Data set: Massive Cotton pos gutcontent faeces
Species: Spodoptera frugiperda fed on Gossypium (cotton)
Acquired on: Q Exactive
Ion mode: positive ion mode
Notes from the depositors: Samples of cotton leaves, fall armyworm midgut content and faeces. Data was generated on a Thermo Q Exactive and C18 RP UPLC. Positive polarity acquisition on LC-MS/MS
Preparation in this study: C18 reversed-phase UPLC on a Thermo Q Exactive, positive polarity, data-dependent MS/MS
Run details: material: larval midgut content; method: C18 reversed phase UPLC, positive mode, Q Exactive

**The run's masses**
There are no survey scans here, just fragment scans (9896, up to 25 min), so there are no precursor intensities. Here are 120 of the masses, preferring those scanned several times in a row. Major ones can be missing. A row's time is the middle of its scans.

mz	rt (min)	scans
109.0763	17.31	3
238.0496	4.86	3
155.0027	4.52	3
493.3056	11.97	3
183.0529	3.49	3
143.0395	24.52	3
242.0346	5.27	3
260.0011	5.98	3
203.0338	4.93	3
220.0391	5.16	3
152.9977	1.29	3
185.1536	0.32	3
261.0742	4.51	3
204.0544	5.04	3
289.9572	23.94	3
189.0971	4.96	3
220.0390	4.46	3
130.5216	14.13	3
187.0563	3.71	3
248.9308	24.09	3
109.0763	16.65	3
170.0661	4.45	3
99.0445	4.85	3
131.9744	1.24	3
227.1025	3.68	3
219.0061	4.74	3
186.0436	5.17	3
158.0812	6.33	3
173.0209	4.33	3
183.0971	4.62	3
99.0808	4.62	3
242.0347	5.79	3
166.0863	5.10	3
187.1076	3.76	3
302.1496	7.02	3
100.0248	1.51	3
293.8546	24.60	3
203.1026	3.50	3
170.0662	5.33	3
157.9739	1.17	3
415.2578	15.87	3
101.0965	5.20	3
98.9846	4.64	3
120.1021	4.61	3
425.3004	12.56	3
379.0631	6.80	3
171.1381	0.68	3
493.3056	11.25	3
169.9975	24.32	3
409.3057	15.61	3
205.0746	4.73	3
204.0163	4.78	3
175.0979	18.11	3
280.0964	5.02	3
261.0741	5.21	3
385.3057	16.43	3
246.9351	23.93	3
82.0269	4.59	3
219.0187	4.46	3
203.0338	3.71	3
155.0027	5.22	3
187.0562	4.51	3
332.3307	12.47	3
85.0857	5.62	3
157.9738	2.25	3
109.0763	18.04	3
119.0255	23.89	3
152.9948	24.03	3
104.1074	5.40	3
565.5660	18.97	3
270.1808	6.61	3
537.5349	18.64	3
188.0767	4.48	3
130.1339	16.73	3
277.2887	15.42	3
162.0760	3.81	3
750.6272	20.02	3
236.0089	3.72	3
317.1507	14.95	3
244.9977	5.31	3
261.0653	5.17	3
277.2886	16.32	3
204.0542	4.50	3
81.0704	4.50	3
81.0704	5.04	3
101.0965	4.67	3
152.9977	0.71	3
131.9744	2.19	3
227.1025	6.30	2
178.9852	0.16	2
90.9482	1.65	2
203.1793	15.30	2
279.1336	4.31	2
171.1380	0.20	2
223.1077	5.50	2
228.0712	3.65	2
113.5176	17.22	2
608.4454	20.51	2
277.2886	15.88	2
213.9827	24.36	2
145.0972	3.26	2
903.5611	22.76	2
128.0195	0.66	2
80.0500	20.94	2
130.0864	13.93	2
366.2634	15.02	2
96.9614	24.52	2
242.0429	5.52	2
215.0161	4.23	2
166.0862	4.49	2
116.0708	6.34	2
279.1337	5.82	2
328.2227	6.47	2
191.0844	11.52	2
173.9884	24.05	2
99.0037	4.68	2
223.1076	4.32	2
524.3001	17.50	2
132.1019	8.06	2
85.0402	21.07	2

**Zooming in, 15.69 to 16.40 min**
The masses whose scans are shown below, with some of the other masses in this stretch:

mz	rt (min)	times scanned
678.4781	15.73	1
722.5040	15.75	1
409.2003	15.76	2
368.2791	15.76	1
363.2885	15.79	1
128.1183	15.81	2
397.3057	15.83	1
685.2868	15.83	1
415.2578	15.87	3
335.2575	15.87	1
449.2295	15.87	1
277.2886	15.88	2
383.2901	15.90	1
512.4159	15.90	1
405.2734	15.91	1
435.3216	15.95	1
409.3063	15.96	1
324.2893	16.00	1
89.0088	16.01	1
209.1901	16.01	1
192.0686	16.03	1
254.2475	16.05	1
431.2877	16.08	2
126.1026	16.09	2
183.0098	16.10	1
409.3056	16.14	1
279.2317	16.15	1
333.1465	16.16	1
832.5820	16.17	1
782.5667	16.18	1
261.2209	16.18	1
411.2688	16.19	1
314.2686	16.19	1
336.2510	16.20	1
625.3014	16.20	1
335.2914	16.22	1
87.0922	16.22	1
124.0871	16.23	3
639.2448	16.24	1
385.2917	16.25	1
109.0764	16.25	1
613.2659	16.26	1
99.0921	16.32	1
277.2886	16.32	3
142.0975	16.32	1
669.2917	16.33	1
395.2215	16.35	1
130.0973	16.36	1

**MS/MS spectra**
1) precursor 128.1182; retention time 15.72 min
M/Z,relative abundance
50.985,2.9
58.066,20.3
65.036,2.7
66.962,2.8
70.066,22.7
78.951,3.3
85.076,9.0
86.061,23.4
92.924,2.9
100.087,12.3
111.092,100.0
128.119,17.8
The ion is C6H14N3+.
Structure candidates for C6H13N3 [M+H]+, most likely first: 3-(3-aminopropylamino)propanenitrile, N#CCCNCCCN (0.10); (2-methyl-1,4,5,6-tetrahydropyrimidin-6-yl)methanamine, CC1=NCCC(CN)N1 (0.06); none of these (0.84)
Peaks: 58.066 C3H8N+ loss of C3H6N2; 70.066 C4H8N+ loss of C2H6N2; 85.076 C4H9N2+ loss of C2H5N; 100.087 C4H10N3+ loss of C2H4; 111.092 C6H11N2+ loss of NH3; 128.119 C6H14N3+ precursor

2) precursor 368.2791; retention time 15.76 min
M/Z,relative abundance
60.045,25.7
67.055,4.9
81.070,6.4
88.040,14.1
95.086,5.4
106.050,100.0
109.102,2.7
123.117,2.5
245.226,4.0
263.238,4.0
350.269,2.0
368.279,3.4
The ion is C21H38NO4+. Likely class: Carboxylic acids and derivatives.
Peaks: 60.045 C2H6NO+; 67.055 C5H7+; 81.070 C6H9+; 88.040 C3H6NO2+; 95.086 C7H11+; 106.050 C3H8NO3+; 245.226 C18H29+ loss of C3H9NO4; 263.238 C18H31O+ loss of C3H7NO3; 368.279 C21H38NO4+ precursor

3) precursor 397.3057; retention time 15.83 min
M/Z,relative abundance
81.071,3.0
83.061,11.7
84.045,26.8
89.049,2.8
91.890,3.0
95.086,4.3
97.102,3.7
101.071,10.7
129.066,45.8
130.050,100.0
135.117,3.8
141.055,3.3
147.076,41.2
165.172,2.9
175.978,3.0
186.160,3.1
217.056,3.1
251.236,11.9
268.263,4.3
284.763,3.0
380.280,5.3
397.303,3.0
Ion C22H41N2O4+, likely [M+H]+ of C22H40N2O4; structure open. Likely class: Carboxylic acids and derivatives.
Peaks: 83.061 C4H7N2+; 84.045 C4H6NO+; 95.086 C7H11+; 101.071 C4H9N2O+; 129.066 C5H9N2O2+; 130.050 C5H8NO3+; 147.076 C5H11N2O3+; 380.280 C22H38NO4+ loss of NH3; 397.303 C22H41N2O4+ precursor

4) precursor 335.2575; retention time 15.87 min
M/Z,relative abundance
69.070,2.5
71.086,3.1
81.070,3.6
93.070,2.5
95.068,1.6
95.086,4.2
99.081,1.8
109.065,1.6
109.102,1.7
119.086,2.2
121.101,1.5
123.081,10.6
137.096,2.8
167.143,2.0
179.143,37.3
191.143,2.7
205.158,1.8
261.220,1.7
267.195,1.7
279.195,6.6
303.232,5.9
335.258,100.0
The ion is C21H35O3+.
Structure candidates for C21H34O3 [M+H]+, most likely first: methyl 9-(3,4-dimethyl-5-pentylfuran-2-yl)non-8-enoate, CCCCCc1oc(C=CCCCCCCC(=O)OC)c(C)c1C (0.36); none of these (0.64)
Peaks: 69.070 C5H9+; 71.086 C5H11+; 81.070 C6H9+; 93.070 C7H9+; 95.086 C7H11+; 99.081 C6H11O+; 109.065 C7H9O+; 109.102 C8H13+; 119.086 C9H11+; 121.101 C9H13+; 123.081 C8H11O+; 137.096 C9H13O+ loss of C12H22O2; 167.143 C11H19O+ loss of C10H16O2; 179.143 C12H19O+ loss of C9H16O2; 191.143 C13H19O+ loss of C8H16O2; 267.195 C16H27O3+ loss of C5H8; 279.195 C17H27O3+ loss of C4H8; 303.232 C20H31O2+ loss of CH4O; 335.258 C21H35O3+ precursor

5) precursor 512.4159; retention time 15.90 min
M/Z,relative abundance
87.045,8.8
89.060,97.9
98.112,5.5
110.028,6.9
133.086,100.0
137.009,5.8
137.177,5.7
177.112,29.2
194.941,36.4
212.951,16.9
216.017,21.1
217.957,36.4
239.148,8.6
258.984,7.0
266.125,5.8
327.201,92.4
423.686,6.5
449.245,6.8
Ion C26H58NO8+, likely [M+NH4]+ of C26H54O8; structure open. Likely class: Organooxygen compounds.
Peaks: 87.045 C4H7O2+; 89.060 C4H9O2+; 133.086 C6H13O3+; 177.112 C8H17O4+; 327.201 C14H31O8+ loss of C12H27N

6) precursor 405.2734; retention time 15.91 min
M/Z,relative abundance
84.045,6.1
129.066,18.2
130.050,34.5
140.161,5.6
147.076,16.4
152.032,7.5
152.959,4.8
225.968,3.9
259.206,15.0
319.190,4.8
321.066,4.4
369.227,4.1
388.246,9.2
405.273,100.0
Candidate ion formulas, none certain: C23H37N2O4+ 0.68. If C23H37N2O4+: fragments: 319.190 C19H27O4+, 259.206 C18H27O+, 147.076 C5H11N2O3+, 130.050 C5H8NO3+, 129.066 C5H9N2O2+, 84.045 C4H6NO+.

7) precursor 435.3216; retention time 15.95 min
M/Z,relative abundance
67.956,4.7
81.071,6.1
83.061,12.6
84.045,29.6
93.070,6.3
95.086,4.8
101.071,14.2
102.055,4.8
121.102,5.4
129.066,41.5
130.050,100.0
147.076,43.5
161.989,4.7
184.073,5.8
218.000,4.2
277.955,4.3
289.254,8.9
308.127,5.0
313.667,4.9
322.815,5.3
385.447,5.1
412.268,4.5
Ion C25H43N2O4+, likely [M+H]+ of C25H42N2O4; structure open. Likely class: Carboxylic acids and derivatives.
Peaks: 81.071 C6H9+; 83.061 C4H7N2+; 84.045 C4H6NO+; 93.070 C7H9+; 95.086 C7H11+; 101.071 C4H9N2O+; 102.055 C4H8NO2+; 121.102 C9H13+; 129.066 C5H9N2O2+; 130.050 C5H8NO3+; 147.076 C5H11N2O3+; 289.254 C20H33O+ loss of C5H10N2O3

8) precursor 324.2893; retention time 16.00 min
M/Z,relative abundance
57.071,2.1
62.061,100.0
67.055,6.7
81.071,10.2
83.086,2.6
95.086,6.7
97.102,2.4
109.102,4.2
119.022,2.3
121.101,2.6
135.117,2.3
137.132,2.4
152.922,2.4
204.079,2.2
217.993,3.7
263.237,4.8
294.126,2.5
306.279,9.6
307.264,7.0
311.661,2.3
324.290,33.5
Lipid NAE 18:2 (C20H37NO2, [M+H]+); chains and positions are not fixed.
Peaks: 62.061 C2H8NO+; 67.055 C5H7+; 81.071 C6H9+; 95.086 C7H11+; 109.102 C8H13+; 263.237 C18H31O+ loss of C2H7NO; 306.279 C20H36NO+ loss of H2O; 307.264 C20H35O2+ loss of NH3; 324.290 C20H38NO2+ precursor

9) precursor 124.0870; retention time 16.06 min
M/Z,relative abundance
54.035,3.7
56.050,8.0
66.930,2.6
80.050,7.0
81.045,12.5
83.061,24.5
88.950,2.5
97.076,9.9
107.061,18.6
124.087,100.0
The ion is C6H10N3+.
Peaks: 54.035 C3H4N+ loss of C3H6N2; 56.050 C3H6N+ loss of C3H4N2; 80.050 C5H6N+ loss of CH4N2; 81.045 C4H5N2+ loss of C2H5N; 83.061 C4H7N2+ loss of C2H3N; 97.076 C5H9N2+ loss of HCN; 107.061 C6H7N2+ loss of NH3; 124.087 C6H10N3+ precursor

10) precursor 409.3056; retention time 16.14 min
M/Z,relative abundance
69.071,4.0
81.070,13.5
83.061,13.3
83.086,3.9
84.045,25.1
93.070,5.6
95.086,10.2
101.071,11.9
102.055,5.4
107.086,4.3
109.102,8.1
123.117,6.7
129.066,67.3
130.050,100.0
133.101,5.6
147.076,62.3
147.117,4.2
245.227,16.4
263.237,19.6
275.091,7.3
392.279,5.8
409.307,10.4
FA 18:2 amide of glutamine, C23H40N2O4, [M+H]+ (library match). Double-bond position and branching are not determined. (N-acyl amide).
Peaks: 69.071 C5H9+; 81.070 C6H9+; 83.061 C4H7N2+; 83.086 C6H11+; 84.045 C4H6NO+; 93.070 C7H9+; 95.086 C7H11+; 101.071 C4H9N2O+; 102.055 C4H8NO2+; 107.086 C8H11+; 109.102 C8H13+; 123.117 C9H15+; 129.066 C5H9N2O2+; 130.050 C5H8NO3+; 133.101 C10H13+; 147.076 C5H11N2O3+; 147.117 C11H15+; 245.227 C18H29+ loss of C5H12N2O4; 263.237 C18H31O+ loss of C5H10N2O3; 409.307 C23H41N2O4+ precursor

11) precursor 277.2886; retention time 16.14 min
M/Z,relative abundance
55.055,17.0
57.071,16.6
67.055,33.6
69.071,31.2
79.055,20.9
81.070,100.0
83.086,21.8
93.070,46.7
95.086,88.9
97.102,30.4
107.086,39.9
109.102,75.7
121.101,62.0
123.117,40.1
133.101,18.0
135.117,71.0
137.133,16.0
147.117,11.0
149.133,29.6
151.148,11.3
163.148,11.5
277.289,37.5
The ion is C20H37+.
Structure candidates for C20H38O [M+H-H2O]+, most likely first: 3,11,15-trimethyl-7-methylidenehexadec-2-en-1-ol, C=C(CCCC(C)=CCO)CCCC(C)CCCC(C)C (0.06); 3,7,11,15-tetramethylhexadec-1-yn-3-ol, C#CC(C)(O)CCCC(C)CCCC(C)CCCC(C)C (0.04); 2,6,11,15-tetramethylhexadeca-2,6-dien-8-ol, CC(C)=CCCC(C)=CC(O)CCC(C)CCCC(C)C (0.04); none of these (0.86)
Peaks: 55.055 C4H7+; 57.071 C4H9+; 67.055 C5H7+; 69.071 C5H9+; 79.055 C6H7+ loss of C14H30; 81.070 C6H9+ loss of C14H28; 83.086 C6H11+ loss of C14H26; 93.070 C7H9+ loss of C13H28; 95.086 C7H11+ loss of C13H26; 97.102 C7H13+ loss of C13H24; 107.086 C8H11+ loss of C12H26; 109.102 C8H13+ loss of C12H24; 121.101 C9H13+ loss of C11H24; 123.117 C9H15+ loss of C11H22; 135.117 C10H15+ loss of C10H22; 137.133 C10H17+ loss of C10H20; 149.133 C11H17+ loss of C9H20; 151.148 C11H19+ loss of C9H18; 163.148 C12H19+ loss of C8H18; 277.289 C20H37+ precursor

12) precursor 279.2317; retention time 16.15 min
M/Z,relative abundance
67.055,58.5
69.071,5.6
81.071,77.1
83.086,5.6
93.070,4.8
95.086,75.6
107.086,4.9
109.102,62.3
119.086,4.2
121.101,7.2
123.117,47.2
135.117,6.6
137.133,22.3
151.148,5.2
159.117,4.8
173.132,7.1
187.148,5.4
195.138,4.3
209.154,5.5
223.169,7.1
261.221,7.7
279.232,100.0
The ion is C18H31O2+. Likely class: Fatty Acyls.
Peaks: 67.055 C5H7+; 69.071 C5H9+; 81.071 C6H9+ loss of C12H22O2; 83.086 C6H11+ loss of C12H20O2; 93.070 C7H9+ loss of C11H22O2; 95.086 C7H11+ loss of C11H20O2; 107.086 C8H11+ loss of C10H20O2; 109.102 C8H13+ loss of C10H18O2; 119.086 C9H11+ loss of C9H20O2; 121.101 C9H13+ loss of C9H18O2; 123.117 C9H15+ loss of C9H16O2; 135.117 C10H15+ loss of C8H16O2; 137.133 C10H17+ loss of C8H14O2; 151.148 C11H19+ loss of C7H12O2; 195.138 C12H19O2+ loss of C6H12; 209.154 C13H21O2+ loss of C5H10; 223.169 C14H23O2+ loss of C4H8; 261.221 C18H29O+ loss of H2O; 279.232 C18H31O2+ precursor

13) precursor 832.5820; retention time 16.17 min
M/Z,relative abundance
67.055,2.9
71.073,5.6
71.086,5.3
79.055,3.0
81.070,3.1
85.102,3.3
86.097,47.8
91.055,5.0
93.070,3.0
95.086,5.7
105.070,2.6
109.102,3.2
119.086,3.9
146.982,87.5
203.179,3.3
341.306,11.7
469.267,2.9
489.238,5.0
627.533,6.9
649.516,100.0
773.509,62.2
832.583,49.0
Ion C46H84NNaO8P+, likely [M+Na]+ of C46H84NO8P; structure open. Likely class: Glycerophospholipids.
Peaks: 71.086 C5H11+; 86.097 C5H12N+; 91.055 C7H7+; 95.086 C7H11+; 146.982 C2H5NaO4P+; 341.306 C21H41O3+; 489.238 C25H39NaO6P+; 627.533 C39H72NaO4+; 773.509 C43H75NaO8P+ loss of C3H9N; 832.583 C46H84NNaO8P+ precursor

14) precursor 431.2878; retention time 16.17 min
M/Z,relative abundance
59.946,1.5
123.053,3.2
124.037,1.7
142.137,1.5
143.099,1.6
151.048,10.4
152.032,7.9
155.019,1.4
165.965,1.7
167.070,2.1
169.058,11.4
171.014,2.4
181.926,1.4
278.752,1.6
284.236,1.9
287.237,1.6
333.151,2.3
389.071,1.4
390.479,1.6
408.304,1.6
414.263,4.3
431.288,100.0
Appears at about the same time as scan 10, and together they fit one molecule, C23H40N2O4, as [M+H]+ there and [M+Na]+ here. That would make the ion C23H40N2NaO4+.
Peaks: 123.053 C4H8N2NaO+; 124.037 C4H7NNaO2+; 151.048 C5H8N2NaO2+; 152.032 C5H7NNaO3+; 167.070 C9H11O3+; 169.058 C5H10N2NaO3+; 284.236 C18H31NNa+ loss of C5H9NO4; 287.237 C20H31O+ loss of C3H9N2NaO3; 414.263 C23H37NNaO4+ loss of NH3; 431.288 C23H40N2NaO4+ precursor

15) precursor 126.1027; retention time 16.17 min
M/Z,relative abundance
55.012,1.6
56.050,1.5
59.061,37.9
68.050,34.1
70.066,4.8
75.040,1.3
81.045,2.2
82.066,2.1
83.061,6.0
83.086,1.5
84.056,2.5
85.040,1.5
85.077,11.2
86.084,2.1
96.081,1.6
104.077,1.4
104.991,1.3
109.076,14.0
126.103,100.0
The ion is C6H12N3+.
Peaks: 59.061 C2H7N2+ loss of C4H5N; 68.050 C4H6N+ loss of C2H6N2; 70.066 C4H8N+ loss of C2H4N2; 81.045 C4H5N2+ loss of C2H7N; 82.066 C5H8N+ loss of CH4N2; 83.061 C4H7N2+ loss of C2H5N; 84.056 C3H6N3+ loss of C3H6; 85.077 C4H9N2+ loss of C2H3N; 109.076 C6H9N2+ loss of NH3; 126.103 C6H12N3+ precursor

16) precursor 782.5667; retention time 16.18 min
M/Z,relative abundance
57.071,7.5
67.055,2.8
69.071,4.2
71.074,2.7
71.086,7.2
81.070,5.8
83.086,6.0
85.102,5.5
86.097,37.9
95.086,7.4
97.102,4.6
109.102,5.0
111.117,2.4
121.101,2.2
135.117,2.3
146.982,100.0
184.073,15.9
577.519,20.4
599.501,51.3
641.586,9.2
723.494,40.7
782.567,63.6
Best ion formula, uncertain: C42H82NNaO8P+. Likely class: Glycerophospholipids.
Peaks: 57.071 C4H9+; 69.071 C5H9+; 71.086 C5H11+; 81.070 C6H9+; 83.086 C6H11+; 85.102 C6H13+; 86.097 C5H12N+; 95.086 C7H11+; 97.102 C7H13+; 109.102 C8H13+; 146.982 C2H5NaO4P+; 599.501 C37H68NaO4+ loss of C5H14NO4P; 641.586 C41H78NaO3+ loss of CH4NO5P; 723.494 C39H73NaO8P+ loss of C3H9N; 782.567 C42H82NNaO8P+ precursor

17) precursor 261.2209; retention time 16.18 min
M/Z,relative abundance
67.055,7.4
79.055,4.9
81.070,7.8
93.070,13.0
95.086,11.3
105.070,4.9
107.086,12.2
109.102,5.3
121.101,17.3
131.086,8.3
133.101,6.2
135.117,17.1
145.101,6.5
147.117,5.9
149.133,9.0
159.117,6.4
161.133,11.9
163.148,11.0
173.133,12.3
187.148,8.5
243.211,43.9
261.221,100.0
Tentatively the lipid FA 18:3 (C18H30O2, [M+H-H2O]+).
Peaks: 67.055 C5H7+ loss of C13H22O; 79.055 C6H7+ loss of C12H22O; 81.070 C6H9+ loss of C12H20O; 93.070 C7H9+ loss of C11H20O; 95.086 C7H11+ loss of C11H18O; 105.070 C8H9+ loss of C10H20O; 107.086 C8H11+ loss of C10H18O; 109.102 C8H13+ loss of C10H16O; 121.101 C9H13+ loss of C9H16O; 131.086 C10H11+ loss of C8H18O; 133.101 C10H13+ loss of C8H16O; 135.117 C10H15+ loss of C8H14O; 145.101 C11H13+ loss of C7H16O; 147.117 C11H15+ loss of C7H14O; 149.133 C11H17+ loss of C7H12O; 159.117 C12H15+ loss of C6H14O; 161.133 C12H17+ loss of C6H12O; 163.148 C12H19+ loss of C6H10O; 173.133 C13H17+ loss of C5H12O; 187.148 C14H19+ loss of C4H10O; 243.211 C18H27+ loss of H2O; 261.221 C18H29O+ precursor

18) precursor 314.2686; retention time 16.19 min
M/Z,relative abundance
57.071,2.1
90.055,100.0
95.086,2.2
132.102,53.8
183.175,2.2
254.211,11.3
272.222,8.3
Ion C18H36NO3+, likely [M+H]+ of C18H35NO3; structure open. Likely class: Carboxylic acids and derivatives.
Peaks: 90.055 C3H8NO2+; 132.102 C6H14NO2+ loss of C12H22O; 254.211 C15H28NO2+ loss of C3H8O; 272.222 C15H30NO3+ loss of C3H6

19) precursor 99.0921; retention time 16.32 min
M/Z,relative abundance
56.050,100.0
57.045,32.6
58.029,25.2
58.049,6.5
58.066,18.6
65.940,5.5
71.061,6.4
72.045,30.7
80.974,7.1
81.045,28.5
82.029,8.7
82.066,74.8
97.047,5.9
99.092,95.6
The ion is C5H11N2+.
Peaks: 56.050 C3H6N+ loss of C2H5N; 57.045 C2H5N2+ loss of C3H6; 58.066 C3H8N+ loss of C2H3N; 71.061 C3H7N2+ loss of C2H4; 82.066 C5H8N+ loss of NH3; 99.092 C5H11N2+ precursor

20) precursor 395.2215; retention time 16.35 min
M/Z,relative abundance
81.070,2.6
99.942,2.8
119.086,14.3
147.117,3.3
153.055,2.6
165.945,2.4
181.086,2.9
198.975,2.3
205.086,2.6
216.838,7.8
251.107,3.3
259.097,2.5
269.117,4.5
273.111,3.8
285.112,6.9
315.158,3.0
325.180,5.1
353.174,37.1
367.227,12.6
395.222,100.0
Best ion formula, uncertain: C25H31O4+.
Peaks: 81.070 C6H9+; 119.086 C9H11+; 147.117 C11H15+; 153.055 C8H9O3+; 181.086 C10H13O3+; 205.086 C12H13O3+ loss of C13H18O; 251.107 C17H15O2+ loss of C8H16O2; 259.097 C15H15O4+ loss of C10H16; 269.117 C17H17O3+ loss of C8H14O; 285.112 C17H17O4+ loss of C8H14; 325.180 C21H25O3+ loss of C4H6O; 353.174 C22H25O4+ loss of C3H6; 367.227 C24H31O3+ loss of CO; 395.222 C25H31O4+ precursor

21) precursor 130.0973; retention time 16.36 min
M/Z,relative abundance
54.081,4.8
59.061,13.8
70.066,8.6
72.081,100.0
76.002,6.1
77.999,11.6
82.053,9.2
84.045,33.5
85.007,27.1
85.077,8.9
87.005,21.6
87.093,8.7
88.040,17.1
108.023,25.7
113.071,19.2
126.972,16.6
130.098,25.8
The ion is C5H12N3O+.
Peaks: 59.061 C2H7N2+ loss of C3H5NO; 70.066 C4H8N+ loss of CH4N2O; 72.081 C4H10N+ loss of CH2N2O; 84.045 C4H6NO+ loss of CH6N2; 85.077 C4H9N2+ loss of CH3NO; 87.093 C4H11N2+ loss of HNCO; 113.071 C5H9N2O+ loss of NH3; 130.098 C5H12N3O+ precursor

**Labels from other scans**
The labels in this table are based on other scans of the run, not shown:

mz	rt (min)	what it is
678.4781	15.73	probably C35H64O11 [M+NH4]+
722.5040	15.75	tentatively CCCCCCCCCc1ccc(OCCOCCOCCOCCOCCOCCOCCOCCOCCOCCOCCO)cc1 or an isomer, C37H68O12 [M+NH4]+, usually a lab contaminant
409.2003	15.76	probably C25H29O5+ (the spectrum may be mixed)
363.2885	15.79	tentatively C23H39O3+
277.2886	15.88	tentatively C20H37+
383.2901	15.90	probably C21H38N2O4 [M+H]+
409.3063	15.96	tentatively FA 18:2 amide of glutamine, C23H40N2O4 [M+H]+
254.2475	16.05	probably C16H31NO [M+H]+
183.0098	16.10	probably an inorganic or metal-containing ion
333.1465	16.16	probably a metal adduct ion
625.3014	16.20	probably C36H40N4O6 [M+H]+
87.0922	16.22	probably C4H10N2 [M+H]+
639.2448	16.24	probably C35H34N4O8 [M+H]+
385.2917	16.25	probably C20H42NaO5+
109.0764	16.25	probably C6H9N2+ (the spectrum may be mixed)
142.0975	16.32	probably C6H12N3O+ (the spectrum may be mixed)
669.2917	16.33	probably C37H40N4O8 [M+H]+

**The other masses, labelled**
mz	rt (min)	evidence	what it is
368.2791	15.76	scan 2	C21H38NO4+
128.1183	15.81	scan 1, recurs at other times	C6H14N3+ (perhaps background, or a peak's tail)
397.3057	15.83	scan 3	probably C22H40N2O4 [M+H]+
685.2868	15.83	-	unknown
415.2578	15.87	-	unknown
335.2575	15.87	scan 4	C21H35O3+
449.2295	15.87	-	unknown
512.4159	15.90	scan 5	probably C26H54O8 [M+NH4]+
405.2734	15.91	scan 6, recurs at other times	unknown (perhaps background, or a peak's tail)
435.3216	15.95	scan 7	probably C25H42N2O4 [M+H]+
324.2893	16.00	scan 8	NAE 18:2, C20H37NO2 [M+H]+
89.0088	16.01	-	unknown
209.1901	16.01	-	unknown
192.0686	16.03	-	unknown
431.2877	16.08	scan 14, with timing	probably [M+Na]+ of the molecule that gives 409.3056 (putatively FA 18:2 amide of glutamine)
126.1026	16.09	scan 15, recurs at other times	C6H12N3+ (perhaps background, or a peak's tail)
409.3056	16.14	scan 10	putatively FA 18:2 amide of glutamine, C23H40N2O4 [M+H]+
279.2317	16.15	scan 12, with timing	probably [M+H]+ of the molecule that gives 261.2209 (tentatively FA 18:3)
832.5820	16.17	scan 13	probably C46H84NO8P [M+Na]+
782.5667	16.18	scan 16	tentatively C42H82NNaO8P+
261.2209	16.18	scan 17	tentatively FA 18:3, C18H30O2 [M+H-H2O]+
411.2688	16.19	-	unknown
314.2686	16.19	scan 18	probably C18H35NO3 [M+H]+
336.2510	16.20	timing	probably [M+Na]+ of the molecule that gives 314.2686 (C18H35NO3)
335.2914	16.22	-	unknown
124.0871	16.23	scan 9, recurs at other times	C6H10N3+ (perhaps background, or a peak's tail)
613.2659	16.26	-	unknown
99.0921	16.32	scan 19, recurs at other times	C5H11N2+ (perhaps background, or a peak's tail)
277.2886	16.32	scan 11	C20H37+
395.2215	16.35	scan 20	tentatively C25H31O4+
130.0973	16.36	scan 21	C5H12N3O+

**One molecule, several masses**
- At 16.14 min, 2 masses probably come from one molecule, putatively FA 18:2 amide of glutamine (C23H40N2O4): 409.3056 [M+H]+ and 431.2877 [M+Na]+.
- At 16.18 min, 2 masses probably come from one molecule, tentatively FA 18:3 (C18H30O2): 261.2209 [M+H-H2O]+ and 279.2317 [M+H]+.
- At 16.19 min, 2 masses probably come from one molecule, C18H35NO3: 314.2686 [M+H]+ and 336.2510 [M+Na]+.